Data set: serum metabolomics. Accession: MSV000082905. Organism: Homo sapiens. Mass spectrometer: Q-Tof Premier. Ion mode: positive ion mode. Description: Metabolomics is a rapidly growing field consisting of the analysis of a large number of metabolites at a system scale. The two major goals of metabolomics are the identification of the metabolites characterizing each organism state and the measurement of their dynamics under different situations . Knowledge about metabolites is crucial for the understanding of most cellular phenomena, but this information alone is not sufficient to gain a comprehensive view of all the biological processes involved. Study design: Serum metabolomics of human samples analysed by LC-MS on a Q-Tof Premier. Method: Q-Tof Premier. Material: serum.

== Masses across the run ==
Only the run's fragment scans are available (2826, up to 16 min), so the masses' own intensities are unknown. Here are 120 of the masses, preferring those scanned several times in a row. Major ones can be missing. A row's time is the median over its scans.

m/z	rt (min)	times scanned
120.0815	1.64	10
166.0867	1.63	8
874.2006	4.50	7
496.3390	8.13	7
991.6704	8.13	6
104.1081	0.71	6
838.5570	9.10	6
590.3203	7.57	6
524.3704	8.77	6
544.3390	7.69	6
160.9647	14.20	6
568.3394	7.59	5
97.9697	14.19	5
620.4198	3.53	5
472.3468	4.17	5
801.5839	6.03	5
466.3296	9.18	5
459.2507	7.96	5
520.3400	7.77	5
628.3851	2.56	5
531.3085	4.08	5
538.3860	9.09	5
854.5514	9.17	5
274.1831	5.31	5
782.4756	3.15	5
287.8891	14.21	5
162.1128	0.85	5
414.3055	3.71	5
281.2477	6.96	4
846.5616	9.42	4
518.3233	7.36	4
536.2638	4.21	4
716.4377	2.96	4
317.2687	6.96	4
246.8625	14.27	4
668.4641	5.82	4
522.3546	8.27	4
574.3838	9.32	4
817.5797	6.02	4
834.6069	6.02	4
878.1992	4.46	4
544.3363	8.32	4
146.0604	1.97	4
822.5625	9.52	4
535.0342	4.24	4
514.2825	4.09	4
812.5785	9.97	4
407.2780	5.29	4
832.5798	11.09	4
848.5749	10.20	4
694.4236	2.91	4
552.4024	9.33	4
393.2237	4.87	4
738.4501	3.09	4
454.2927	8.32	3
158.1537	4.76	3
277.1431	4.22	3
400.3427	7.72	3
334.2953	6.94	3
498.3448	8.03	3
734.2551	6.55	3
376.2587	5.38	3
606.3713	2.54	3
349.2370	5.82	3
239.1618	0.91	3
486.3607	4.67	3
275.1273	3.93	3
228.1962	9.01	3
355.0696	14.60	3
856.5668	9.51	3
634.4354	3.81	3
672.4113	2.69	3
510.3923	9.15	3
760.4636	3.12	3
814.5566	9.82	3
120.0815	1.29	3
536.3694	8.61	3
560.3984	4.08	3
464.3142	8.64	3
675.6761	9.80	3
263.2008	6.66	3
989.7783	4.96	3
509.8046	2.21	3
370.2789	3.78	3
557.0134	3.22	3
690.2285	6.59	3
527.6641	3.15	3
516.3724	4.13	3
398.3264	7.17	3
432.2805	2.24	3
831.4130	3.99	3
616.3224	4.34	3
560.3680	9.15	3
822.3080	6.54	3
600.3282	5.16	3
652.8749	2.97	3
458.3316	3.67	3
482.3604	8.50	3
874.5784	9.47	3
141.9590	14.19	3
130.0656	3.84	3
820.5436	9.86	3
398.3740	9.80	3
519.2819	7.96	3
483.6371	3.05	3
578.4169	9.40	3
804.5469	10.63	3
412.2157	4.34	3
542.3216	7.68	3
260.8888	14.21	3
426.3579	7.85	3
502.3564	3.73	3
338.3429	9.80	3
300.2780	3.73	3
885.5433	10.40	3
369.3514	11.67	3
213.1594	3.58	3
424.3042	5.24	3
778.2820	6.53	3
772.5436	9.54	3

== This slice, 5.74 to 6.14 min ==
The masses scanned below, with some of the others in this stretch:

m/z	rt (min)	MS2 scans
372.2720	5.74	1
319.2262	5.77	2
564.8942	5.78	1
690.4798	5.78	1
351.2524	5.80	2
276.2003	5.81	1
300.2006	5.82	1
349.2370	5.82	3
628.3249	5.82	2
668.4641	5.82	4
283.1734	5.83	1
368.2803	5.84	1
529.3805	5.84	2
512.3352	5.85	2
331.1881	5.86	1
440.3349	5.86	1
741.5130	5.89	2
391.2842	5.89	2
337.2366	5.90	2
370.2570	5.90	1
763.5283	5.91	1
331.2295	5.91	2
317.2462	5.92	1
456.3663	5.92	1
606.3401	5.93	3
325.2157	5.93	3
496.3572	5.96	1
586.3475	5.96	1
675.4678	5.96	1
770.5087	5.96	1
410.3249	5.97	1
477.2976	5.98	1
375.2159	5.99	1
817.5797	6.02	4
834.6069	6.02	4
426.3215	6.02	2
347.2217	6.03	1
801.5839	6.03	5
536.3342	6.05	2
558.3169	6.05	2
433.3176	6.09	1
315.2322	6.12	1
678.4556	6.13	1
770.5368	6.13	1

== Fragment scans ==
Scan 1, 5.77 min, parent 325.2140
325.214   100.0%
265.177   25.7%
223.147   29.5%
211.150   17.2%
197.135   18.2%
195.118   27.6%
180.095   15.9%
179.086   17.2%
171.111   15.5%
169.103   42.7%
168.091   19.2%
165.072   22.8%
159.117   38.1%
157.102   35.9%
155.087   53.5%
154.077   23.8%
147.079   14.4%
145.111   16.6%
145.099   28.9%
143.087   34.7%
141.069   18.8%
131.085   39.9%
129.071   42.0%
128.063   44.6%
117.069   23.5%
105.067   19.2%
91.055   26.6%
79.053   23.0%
Low-mass fragments fit 143.087 C11H11+, 129.071 C10H9+, 91.055 C7H7+. Commonly read as 91.055 (benzyl or tropylium), though other structures fit. No confident formula. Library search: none.

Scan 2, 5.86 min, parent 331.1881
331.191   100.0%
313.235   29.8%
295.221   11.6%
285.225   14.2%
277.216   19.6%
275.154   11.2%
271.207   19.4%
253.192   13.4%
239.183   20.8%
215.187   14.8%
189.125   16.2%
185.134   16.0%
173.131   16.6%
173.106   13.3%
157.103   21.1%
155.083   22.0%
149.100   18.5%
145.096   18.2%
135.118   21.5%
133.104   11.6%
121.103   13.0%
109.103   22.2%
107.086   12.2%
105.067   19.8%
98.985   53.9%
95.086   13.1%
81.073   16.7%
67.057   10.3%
Tentative composition C20H27O4+. This spectrum alone may not be enough to confirm it.

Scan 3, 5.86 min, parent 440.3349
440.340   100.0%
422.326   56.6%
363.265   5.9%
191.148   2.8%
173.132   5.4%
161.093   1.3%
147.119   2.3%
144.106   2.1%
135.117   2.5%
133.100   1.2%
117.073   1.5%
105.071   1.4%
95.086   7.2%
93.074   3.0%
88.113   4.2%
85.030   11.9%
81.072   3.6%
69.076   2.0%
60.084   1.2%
Tentative composition C25H46NO5+.
Assigned peaks: 440.340 = C25H46NO5+ (precursor); 422.326 = C25H44NO4+ (H2O lost); 173.132 = C13H17+; 135.117 = C10H15+; 95.086 = C7H11+; 88.113 = C5H14N+

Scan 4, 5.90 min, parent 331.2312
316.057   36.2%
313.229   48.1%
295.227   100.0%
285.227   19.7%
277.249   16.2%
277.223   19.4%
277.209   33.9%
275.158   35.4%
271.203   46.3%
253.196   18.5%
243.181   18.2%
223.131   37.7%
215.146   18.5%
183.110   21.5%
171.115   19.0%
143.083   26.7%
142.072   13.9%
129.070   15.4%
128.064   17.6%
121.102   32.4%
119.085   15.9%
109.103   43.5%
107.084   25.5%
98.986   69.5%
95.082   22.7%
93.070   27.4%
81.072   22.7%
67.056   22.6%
Neutral losses: CH2O2 to 285.227. Low-mass fragments fit 121.102 C9H13+. No confident formula. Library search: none.

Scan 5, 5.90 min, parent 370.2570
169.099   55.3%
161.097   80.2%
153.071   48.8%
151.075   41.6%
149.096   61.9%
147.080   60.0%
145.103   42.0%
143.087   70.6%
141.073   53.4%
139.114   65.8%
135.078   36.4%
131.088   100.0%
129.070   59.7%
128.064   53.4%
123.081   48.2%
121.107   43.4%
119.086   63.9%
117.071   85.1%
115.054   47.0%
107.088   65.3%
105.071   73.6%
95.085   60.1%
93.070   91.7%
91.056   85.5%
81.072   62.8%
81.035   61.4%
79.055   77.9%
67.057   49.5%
Composition C20H36NO5+; not identified further.
Assigned peaks: 161.097 = C11H13O+; 153.071 = C12H9+; 151.075 = C9H11O2+; 149.096 = C10H13O+; 147.080 = C10H11O+; 145.103 = C11H13+; 143.087 = C11H11+; 129.070 = C10H9+; 123.081 = C8H11O+; 119.086 = C9H11+; 117.071 = C9H9+; 115.054 = C9H7+; 105.071 = C8H9+; 95.085 = C7H11+; 93.070 = C7H9+; 91.056 = C7H7+; 79.055 = C6H7+

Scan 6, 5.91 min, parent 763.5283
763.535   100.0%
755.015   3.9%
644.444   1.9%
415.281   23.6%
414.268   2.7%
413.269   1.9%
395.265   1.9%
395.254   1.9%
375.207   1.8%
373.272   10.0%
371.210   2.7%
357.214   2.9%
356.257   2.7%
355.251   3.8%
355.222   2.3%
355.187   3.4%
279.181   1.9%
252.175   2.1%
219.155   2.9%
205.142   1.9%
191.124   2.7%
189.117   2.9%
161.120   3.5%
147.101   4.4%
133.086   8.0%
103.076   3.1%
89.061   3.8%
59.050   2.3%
Low-mass fragments fit 89.061 C4H9O2+, 59.050 C3H7O+. Commonly read as 89.061 (polyethylene glycol unit), though other structures fit. No confident formula. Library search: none.

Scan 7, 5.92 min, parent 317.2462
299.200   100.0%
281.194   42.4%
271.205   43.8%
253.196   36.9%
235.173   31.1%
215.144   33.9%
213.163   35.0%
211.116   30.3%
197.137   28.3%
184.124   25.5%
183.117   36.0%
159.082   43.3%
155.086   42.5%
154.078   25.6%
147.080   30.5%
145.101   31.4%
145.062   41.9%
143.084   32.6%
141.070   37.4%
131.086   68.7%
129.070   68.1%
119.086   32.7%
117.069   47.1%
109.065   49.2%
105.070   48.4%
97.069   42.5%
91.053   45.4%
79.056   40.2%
Composition C21H33O2+; not identified further.

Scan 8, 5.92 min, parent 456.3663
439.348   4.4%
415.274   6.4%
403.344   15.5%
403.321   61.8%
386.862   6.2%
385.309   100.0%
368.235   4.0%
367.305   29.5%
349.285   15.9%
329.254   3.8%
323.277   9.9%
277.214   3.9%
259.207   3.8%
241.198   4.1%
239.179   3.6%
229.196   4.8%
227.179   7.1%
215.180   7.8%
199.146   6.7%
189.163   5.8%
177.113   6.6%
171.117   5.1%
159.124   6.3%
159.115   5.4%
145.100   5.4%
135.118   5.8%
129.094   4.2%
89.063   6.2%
[M+NH4]+ of C26H46O5; a weak lead is CC(O)C(O)CCC(C)C1CCC2C3C(O)CC4CC(O)CCC4(C)C3CC(O)C12C or something close to it. Class: Steroids and steroid derivatives.
Ranked candidates for C26H46O5 [M+NH4]+: CC(O)C(O)CCC(C)C1CCC2C3C(O)CC4CC(O)CCC4(C)C3CC(O)C12C, p=0.30; CC(CCC(O)CCO)C1CCC2C3C(O)CC4CC(O)CCC4(C)C3CC(O)C12C, p=0.25; other, p=0.45
Assigned peaks: 403.344 = C23H47O5+ (C3H3N lost); 403.321 = C26H43O3+ (2 H2O + NH3 lost); 385.309 = C26H41O2+; 323.277 = C24H35+; 241.198 = C18H25+; 229.196 = C17H25+; 227.179 = C17H23+; 215.180 = C16H23+; 189.163 = C14H21+; 171.117 = C13H15+; 135.118 = C10H15+

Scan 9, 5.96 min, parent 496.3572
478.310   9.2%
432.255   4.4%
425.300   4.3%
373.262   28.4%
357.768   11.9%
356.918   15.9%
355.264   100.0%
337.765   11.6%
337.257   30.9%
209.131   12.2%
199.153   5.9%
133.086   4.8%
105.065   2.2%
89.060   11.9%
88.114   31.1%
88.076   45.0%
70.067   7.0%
Low-mass fragments fit 89.060 C4H9O2+, 88.114 C5H14N+, 88.076 C4H10NO+, 70.067 C4H8N+. No confident formula. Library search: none.

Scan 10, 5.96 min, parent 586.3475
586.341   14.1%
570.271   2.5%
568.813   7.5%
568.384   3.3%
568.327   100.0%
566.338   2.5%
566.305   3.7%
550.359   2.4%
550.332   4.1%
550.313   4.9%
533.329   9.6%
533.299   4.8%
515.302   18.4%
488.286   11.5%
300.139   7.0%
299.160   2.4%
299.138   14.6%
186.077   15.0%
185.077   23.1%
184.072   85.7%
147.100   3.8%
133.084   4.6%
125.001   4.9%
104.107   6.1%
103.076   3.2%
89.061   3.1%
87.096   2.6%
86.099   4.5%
Tentative composition C30H53NO8P+.

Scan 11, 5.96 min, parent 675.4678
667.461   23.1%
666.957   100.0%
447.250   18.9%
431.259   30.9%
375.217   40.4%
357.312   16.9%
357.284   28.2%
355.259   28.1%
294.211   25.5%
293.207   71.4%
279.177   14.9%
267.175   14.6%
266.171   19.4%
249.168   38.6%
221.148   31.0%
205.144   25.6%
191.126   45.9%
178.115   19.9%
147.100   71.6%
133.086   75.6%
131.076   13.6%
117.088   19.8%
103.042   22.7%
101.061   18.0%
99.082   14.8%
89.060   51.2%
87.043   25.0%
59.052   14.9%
Low-mass fragments fit 89.060 C4H9O2+, 87.043 C4H7O2+. Commonly read as 89.060 (polyethylene glycol unit), though other structures fit. No confident formula. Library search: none.

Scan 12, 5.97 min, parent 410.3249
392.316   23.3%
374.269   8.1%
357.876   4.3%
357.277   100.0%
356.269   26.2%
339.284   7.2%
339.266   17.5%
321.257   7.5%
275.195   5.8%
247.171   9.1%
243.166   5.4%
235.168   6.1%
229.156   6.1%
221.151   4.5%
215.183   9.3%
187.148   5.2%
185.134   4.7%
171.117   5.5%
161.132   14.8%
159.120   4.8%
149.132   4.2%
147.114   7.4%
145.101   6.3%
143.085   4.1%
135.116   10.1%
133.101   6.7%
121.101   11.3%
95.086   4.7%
Composition C24H44NO4+; not identified further. Class: Steroids and steroid derivatives.
Assigned peaks: 392.316 = C24H42NO3+ (H2O lost); 357.277 = C24H37O2+ (2 H2O + NH3 lost); 321.257 = C24H33+; 235.168 = C15H23O2+ (C9H21NO2 lost); 187.148 = C14H19+; 185.134 = C14H17+; 171.117 = C13H15+; 161.132 = C12H17+; 149.132 = C11H17+; 145.101 = C11H13+; 143.085 = C11H11+; 135.116 = C10H15+; 133.101 = C10H13+; 121.101 = C9H13+; 95.086 = C7H11+

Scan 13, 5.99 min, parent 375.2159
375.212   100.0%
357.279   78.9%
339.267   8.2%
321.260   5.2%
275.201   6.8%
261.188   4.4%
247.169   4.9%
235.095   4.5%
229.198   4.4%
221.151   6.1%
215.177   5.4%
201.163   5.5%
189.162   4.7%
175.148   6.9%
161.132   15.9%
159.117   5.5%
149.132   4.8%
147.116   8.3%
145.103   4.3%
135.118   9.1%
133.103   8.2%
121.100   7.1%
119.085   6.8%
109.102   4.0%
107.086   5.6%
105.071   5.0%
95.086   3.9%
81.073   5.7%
Tentative composition C20H32NaO5+. Another ion of the same compound would help confirm this.

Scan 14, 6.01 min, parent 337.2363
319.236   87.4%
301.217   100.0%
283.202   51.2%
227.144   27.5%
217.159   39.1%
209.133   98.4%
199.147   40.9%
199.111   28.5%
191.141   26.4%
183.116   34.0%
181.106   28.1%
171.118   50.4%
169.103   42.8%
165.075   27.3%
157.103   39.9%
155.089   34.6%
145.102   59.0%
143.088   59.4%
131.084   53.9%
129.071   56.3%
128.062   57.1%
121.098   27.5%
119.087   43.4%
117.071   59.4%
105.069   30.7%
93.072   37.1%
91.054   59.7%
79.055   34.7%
Neutral losses: 2 H2O to 301.217. Low-mass fragments fit 145.102 C11H13+, 129.071 C10H9+, 119.087 C9H11+, 117.071 C9H9+, 79.055 C6H7+. No confident formula. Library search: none.

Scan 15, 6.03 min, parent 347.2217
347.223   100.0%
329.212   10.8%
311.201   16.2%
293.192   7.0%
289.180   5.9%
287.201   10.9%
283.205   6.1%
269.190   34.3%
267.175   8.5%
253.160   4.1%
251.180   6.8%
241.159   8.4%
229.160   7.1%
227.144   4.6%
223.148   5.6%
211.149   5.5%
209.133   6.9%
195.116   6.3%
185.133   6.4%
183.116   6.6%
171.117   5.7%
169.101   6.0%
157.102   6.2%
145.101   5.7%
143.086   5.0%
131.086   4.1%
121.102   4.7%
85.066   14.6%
Ion C21H31O4+, likely [M+H]+ of C21H30O4; structure open. Class: Steroids and steroid derivatives.
Ranked candidates for C21H30O4 [M+H]+: CC(=O)C1(O)CCC2C3C(=O)CC4CC(=O)CCC4(C)C3CCC21C, p=0.18; 6beta,11alpha-Dihydroxyprogesterone, CC(=O)C1CCC2C3CC(O)C4=CC(=O)CCC4(C)C3C(O)CC12C, p=0.16; 17alpha-hydroxy-5alpha-pregnan-3,11,20-trione, CC(=O)C1(O)CCC2C3CCC4CC(=O)CCC4(C)C3C(=O)CC21C, p=0.13; CC(=O)C1CCC2C3=CC(=O)C4CC(O)C(O)CC4(C)C3CCC12C, p=0.05; other, p=0.48
Assigned peaks: 347.223 = C21H31O4+ (precursor); 329.212 = C21H29O3+ (H2O lost); 311.201 = C21H27O2+ (2 H2O lost); 293.192 = C21H25O+ (3 H2O lost); 289.180 = C18H25O3+ (C3H6O lost); 287.201 = C19H27O2+ (C2H4O2 lost); 283.205 = C20H27O+ (CH2O2 + H2O lost); 269.190 = C19H25O+ (C2H6O3 lost); 267.175 = C19H23O+; 253.160 = C18H21O+; 251.180 = C19H23+; 241.159 = C17H21O+ (C4H10O3 lost); 229.160 = C16H21O+ (C5H10O3 lost); 227.144 = C16H19O+ (C5H12O3 lost); 211.149 = C16H19+ (C5H12O4 lost); 185.133 = C14H17+ (C7H14O4 lost); 183.116 = C14H15+ (C7H16O4 lost); 171.117 = C13H15+ (C8H16O4 lost); 169.101 = C13H13+ (C8H18O4 lost); 157.102 = C12H13+ (C9H18O4 lost); 145.101 = C11H13+; 143.086 = C11H11+; 131.086 = C10H11+; 121.102 = C9H13+; 85.066 = C5H9O+

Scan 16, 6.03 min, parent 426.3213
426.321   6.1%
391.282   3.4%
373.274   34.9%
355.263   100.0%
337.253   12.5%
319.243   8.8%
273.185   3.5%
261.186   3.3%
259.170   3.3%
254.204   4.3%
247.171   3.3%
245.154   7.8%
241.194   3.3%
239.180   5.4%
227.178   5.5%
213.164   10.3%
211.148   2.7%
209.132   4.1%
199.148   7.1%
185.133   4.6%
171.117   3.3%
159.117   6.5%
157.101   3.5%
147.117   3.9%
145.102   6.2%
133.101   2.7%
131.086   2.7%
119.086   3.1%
Level 2: cholic acid | C24H40O5 | [M+NH4]+ | CC(CCC(=O)O)C1CCC2C3C(O)CC4CC(O)CCC4(C)C3CC(O)C12C. Class: Lipids and lipid-like molecules > Steroids and steroid derivatives.
Assigned peaks: 426.321 = C24H44NO5+ (precursor); 373.274 = C24H37O3+ (2 H2O + NH3 lost); 355.263 = C24H35O2+; 337.253 = C24H33O+; 213.164 = C16H21+; 211.148 = C16H19+; 209.132 = C16H17+; 199.148 = C15H19+; 185.133 = C14H17+; 171.117 = C13H15+; 159.117 = C12H15+; 157.101 = C12H13+; 147.117 = C11H15+; 145.102 = C11H13+; 133.101 = C10H13+; 131.086 = C10H11+; 119.086 = C9H11+

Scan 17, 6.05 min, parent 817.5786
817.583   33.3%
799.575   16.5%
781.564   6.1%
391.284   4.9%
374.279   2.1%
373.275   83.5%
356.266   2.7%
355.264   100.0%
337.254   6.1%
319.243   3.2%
Elutes with scan 16, and the two masses fit one molecule, C24H40O5, as [M+NH4]+ there and [2M+H]+ here. So this ion is probably C48H81O10+.
Assigned peaks: 817.583 = C48H81O10+ (precursor); 799.575 = C48H79O9+ (H2O lost); 781.564 = C48H77O8+ (2 H2O lost); 391.284 = C24H39O4+; 373.275 = C24H37O3+; 355.264 = C24H35O2+; 337.254 = C24H33O+

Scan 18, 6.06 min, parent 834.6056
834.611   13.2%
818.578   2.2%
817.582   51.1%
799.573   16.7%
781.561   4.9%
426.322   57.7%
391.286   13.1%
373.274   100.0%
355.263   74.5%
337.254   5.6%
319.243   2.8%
Elutes with scan 16, and together they fit one molecule, C24H40O5, as [M+NH4]+ there and [2M+NH4]+ here. So this ion is probably C48H84NO10+.
Assigned peaks: 834.611 = C48H84NO10+ (precursor); 817.582 = C48H81O10+ (NH3 lost); 799.573 = C48H79O9+ (H2O + NH3 lost); 781.561 = C48H77O8+ (2 H2O + NH3 lost); 426.322 = C24H44NO5+; 391.286 = C24H39O4+; 373.274 = C24H37O3+; 355.263 = C24H35O2+; 337.254 = C24H33O+

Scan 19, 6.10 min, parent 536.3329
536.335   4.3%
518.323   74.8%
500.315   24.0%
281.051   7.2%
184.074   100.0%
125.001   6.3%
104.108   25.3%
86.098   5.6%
Tentatively the lipid LPC 18:2;O (C26H50NO8P, [M+H]+).
Assigned peaks: 536.335 = C26H51NO8P+ (precursor); 518.323 = C26H49NO7P+ (H2O lost); 500.315 = C26H47NO6P+ (2 H2O lost); 184.074 = C5H15NO4P+; 125.001 = C2H6O4P+; 104.108 = C5H14NO+; 86.098 = C5H12N+

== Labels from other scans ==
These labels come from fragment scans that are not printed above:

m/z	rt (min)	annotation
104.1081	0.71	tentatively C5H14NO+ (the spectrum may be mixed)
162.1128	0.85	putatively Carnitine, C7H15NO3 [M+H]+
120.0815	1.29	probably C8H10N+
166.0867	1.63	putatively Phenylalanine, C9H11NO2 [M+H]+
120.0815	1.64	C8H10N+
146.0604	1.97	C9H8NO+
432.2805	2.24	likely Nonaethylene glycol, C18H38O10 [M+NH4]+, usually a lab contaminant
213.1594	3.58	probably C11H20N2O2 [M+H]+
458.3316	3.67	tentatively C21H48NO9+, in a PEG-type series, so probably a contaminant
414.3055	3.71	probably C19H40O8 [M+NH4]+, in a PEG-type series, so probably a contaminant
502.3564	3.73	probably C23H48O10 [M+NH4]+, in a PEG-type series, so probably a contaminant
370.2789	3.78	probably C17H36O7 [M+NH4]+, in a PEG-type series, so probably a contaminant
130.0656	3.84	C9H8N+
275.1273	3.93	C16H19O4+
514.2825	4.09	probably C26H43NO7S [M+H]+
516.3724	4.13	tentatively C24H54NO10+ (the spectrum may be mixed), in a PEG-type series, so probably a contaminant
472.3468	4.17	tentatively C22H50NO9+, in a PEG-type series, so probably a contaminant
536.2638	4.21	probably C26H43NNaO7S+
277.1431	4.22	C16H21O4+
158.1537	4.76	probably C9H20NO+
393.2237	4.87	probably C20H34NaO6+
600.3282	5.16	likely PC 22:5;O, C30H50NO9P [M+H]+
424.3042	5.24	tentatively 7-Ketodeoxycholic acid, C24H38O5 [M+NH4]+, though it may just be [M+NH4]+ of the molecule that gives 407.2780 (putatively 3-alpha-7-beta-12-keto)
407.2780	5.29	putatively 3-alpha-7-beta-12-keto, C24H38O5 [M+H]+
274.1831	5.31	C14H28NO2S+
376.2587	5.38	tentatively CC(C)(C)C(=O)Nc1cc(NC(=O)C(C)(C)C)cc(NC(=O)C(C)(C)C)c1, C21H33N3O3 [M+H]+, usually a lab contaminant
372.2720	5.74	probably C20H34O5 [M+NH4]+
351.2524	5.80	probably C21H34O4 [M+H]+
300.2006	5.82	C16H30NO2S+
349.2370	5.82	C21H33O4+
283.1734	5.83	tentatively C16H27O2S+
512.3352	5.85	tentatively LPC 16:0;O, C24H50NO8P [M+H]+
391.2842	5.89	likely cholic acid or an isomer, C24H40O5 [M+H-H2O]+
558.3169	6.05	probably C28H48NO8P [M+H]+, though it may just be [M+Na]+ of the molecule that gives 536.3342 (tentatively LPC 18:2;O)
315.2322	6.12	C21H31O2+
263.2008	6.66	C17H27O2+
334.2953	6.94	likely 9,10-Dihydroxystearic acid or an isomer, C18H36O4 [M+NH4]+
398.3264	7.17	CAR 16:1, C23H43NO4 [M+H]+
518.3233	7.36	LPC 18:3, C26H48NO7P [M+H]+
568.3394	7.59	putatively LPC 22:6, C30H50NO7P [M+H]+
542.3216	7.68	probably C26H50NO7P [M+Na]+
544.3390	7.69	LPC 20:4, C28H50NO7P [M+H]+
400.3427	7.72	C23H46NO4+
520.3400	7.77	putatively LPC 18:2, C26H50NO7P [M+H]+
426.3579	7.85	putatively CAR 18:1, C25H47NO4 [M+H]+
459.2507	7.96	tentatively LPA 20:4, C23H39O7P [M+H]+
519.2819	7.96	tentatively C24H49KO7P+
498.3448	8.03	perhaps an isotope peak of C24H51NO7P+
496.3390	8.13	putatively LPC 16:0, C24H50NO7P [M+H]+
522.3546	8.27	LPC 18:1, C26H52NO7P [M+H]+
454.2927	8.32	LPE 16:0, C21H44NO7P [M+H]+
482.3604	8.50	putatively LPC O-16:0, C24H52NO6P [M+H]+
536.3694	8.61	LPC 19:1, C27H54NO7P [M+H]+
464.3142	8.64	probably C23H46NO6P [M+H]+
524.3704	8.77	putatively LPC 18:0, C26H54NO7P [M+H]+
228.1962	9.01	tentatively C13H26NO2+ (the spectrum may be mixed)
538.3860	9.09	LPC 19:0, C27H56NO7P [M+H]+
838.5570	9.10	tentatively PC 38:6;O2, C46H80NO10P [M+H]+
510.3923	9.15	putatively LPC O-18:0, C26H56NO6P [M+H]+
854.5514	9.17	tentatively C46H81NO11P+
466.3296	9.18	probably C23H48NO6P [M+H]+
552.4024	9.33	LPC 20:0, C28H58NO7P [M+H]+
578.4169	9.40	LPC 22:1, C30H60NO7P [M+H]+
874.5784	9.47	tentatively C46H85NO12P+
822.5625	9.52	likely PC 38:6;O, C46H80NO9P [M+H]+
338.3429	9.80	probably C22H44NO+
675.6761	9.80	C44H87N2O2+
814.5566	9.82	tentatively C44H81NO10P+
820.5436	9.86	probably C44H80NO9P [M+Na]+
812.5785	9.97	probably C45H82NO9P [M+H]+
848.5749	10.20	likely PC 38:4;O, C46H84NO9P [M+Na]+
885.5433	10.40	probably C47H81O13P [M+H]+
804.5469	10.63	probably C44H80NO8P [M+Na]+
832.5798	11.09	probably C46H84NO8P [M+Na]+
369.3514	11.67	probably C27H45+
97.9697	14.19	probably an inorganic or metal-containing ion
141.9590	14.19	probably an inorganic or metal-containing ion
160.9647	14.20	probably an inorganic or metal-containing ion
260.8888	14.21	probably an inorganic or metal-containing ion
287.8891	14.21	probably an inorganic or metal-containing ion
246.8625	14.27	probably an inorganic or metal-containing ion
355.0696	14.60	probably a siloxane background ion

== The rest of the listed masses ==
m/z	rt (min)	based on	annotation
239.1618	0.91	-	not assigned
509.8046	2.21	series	probably a PEG-type polymer or detergent, in a series with steps of C2H4O
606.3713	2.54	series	probably a PEG-type polymer or detergent, in a series with steps of C2H4O
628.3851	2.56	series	probably a PEG-type polymer or detergent, in a series with steps of C2H4O
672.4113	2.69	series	probably a PEG-type polymer or detergent, in a series with steps of C2H4O
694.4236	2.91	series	probably a PEG-type polymer or detergent, in a series with steps of C2H4O
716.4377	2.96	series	probably a PEG-type polymer or detergent, in a series with steps of C2H4O
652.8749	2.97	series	probably a PEG-type polymer or detergent, in a series with steps of C2H4O
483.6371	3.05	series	probably a PEG-type polymer or detergent, in a series with steps of C2H4O
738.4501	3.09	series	probably a PEG-type polymer or detergent, in a series with steps of C2H4O
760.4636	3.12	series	probably a PEG-type polymer or detergent, in a series with steps of C2H4O
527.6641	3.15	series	probably a PEG-type polymer or detergent, in a series with steps of C2H4O
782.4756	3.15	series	probably a PEG-type polymer or detergent, in a series with steps of C2H4O
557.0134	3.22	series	probably a PEG-type polymer or detergent, in a series with steps of C2H4O
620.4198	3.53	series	probably a PEG-type polymer or detergent, in a series with steps of C2H4O
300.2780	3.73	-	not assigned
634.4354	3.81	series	probably a PEG-type polymer or detergent, in a series with steps of C2H4O
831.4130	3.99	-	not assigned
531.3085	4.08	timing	probably [M+NH4]+ of the molecule that gives 514.2825 (C26H43NO7S)
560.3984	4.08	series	probably a PEG-type polymer or detergent, in a series with steps of C2H4O
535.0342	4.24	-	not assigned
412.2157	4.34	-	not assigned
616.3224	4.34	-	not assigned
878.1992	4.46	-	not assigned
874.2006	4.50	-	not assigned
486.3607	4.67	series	probably a PEG-type polymer or detergent, in a series with steps of C2H4O
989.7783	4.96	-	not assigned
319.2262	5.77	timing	probably [M+H-2H2O]+ of the molecule that gives 372.2720 (C20H34O5)
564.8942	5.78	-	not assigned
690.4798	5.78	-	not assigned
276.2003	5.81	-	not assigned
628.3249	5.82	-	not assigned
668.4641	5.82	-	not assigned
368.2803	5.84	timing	probably [M+NH4]+ of the molecule that gives 351.2524 (C21H34O4)
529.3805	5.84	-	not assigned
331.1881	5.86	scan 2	tentatively C20H27O4+
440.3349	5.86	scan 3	tentatively C25H46NO5+
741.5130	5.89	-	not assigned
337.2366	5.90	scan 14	not assigned
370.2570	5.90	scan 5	C20H36NO5+
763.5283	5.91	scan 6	not assigned
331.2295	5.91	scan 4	not assigned
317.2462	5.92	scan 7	probably C21H33O2+
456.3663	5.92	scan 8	tentatively CC(O)C(O)CCC(C)C1CCC2C3C(O)CC4CC(O)CCC4(C)C3CC(O)C12C or an isomer, C26H46O5 [M+NH4]+
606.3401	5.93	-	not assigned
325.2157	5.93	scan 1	not assigned
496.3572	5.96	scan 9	not assigned
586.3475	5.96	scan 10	tentatively C30H53NO8P+
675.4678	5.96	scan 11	not assigned
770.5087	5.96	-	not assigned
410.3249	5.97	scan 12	C24H44NO4+
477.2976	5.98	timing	probably [M+K]+ of the molecule that gives 456.3663 (C26H46O5)
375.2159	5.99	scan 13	tentatively C20H32NaO5+
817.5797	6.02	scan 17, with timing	probably [2M+H]+ of the molecule that gives 426.3215 (putatively cholic acid)
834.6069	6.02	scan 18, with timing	probably [2M+NH4]+ of the molecule that gives 426.3215 (putatively cholic acid)
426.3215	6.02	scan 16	putatively cholic acid, C24H40O5 [M+NH4]+
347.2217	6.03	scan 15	probably C21H30O4 [M+H]+
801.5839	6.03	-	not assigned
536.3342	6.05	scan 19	tentatively LPC 18:2;O, C26H50NO8P [M+H]+
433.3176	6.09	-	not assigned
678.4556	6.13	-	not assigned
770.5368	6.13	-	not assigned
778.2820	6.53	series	probably a PEG-type polymer or detergent, in a series with steps of C2H4O
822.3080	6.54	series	probably a PEG-type polymer or detergent, in a series with steps of C2H4O
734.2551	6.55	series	probably a PEG-type polymer or detergent, in a series with steps of C2H4O
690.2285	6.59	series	probably a PEG-type polymer or detergent, in a series with steps of C2H4O
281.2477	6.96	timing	probably [M+H-2H2O]+ of the molecule that gives 334.2953 (likely 9,10-Dihydroxystearic acid or an isomer)
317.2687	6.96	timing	probably [M+H]+ of the molecule that gives 334.2953 (likely 9,10-Dihydroxystearic acid or an isomer)
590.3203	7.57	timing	probably [M+Na]+ of the molecule that gives 568.3394 (putatively LPC 22:6)
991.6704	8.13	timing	probably [2M+H]+ of the molecule that gives 496.3390 (putatively LPC 16:0)
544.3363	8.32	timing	probably [M+Na]+ of the molecule that gives 522.3546 (LPC 18:1)
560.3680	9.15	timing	probably [M+Na]+ of the molecule that gives 538.3860 (LPC 19:0)
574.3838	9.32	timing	probably [M+Na]+ of the molecule that gives 552.4024 (LPC 20:0)
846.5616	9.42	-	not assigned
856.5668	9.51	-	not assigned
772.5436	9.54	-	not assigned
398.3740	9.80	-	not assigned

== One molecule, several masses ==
- At 4.09 min, 2 masses probably come from one molecule, C26H43NO7S: 514.2825 [M+H]+ and 531.3085 [M+NH4]+.
- At 5.74 min, 2 masses probably come from one molecule, C20H34O5: 372.2720 [M+NH4]+ and 319.2262 [M+H-2H2O]+.
- At 5.80 min, 2 masses probably come from one molecule, C21H34O4: 351.2524 [M+H]+ and 368.2803 [M+NH4]+.
- At 5.92 min, 2 masses probably come from one molecule, tentatively CC(O)C(O)CCC(C)C1CCC2C3C(O)CC4CC(O)CCC4(C)C3CC(O)C12C or an isomer (C26H46O5): 456.3663 [M+NH4]+ and 477.2976 [M+K]+.
- At 6.02 min, 3 masses probably come from one molecule, putatively cholic acid (C24H40O5): 426.3215 [M+NH4]+, 817.5797 [2M+H]+ and 834.6069 [2M+NH4]+.
- At 6.94 min, 3 masses probably come from one molecule, likely 9,10-Dihydroxystearic acid or an isomer (C18H36O4): 334.2953 [M+NH4]+, 317.2687 [M+H]+ and 281.2477 [M+H-2H2O]+.
- At 7.59 min, 2 masses probably come from one molecule, putatively LPC 22:6 (C30H50NO7P): 568.3394 [M+H]+ and 590.3203 [M+Na]+.
- At 8.13 min, 2 masses probably come from one molecule, putatively LPC 16:0 (C24H50NO7P): 496.3390 [M+H]+ and 991.6704 [2M+H]+.
- At 8.27 min, 2 masses probably come from one molecule, LPC 18:1 (C26H52NO7P): 522.3546 [M+H]+ and 544.3363 [M+Na]+.
- At 9.09 min, 2 masses probably come from one molecule, LPC 19:0 (C27H56NO7P): 538.3860 [M+H]+ and 560.3680 [M+Na]+.
- At 9.33 min, 2 masses probably come from one molecule, LPC 20:0 (C28H58NO7P): 552.4024 [M+H]+ and 574.3838 [M+Na]+.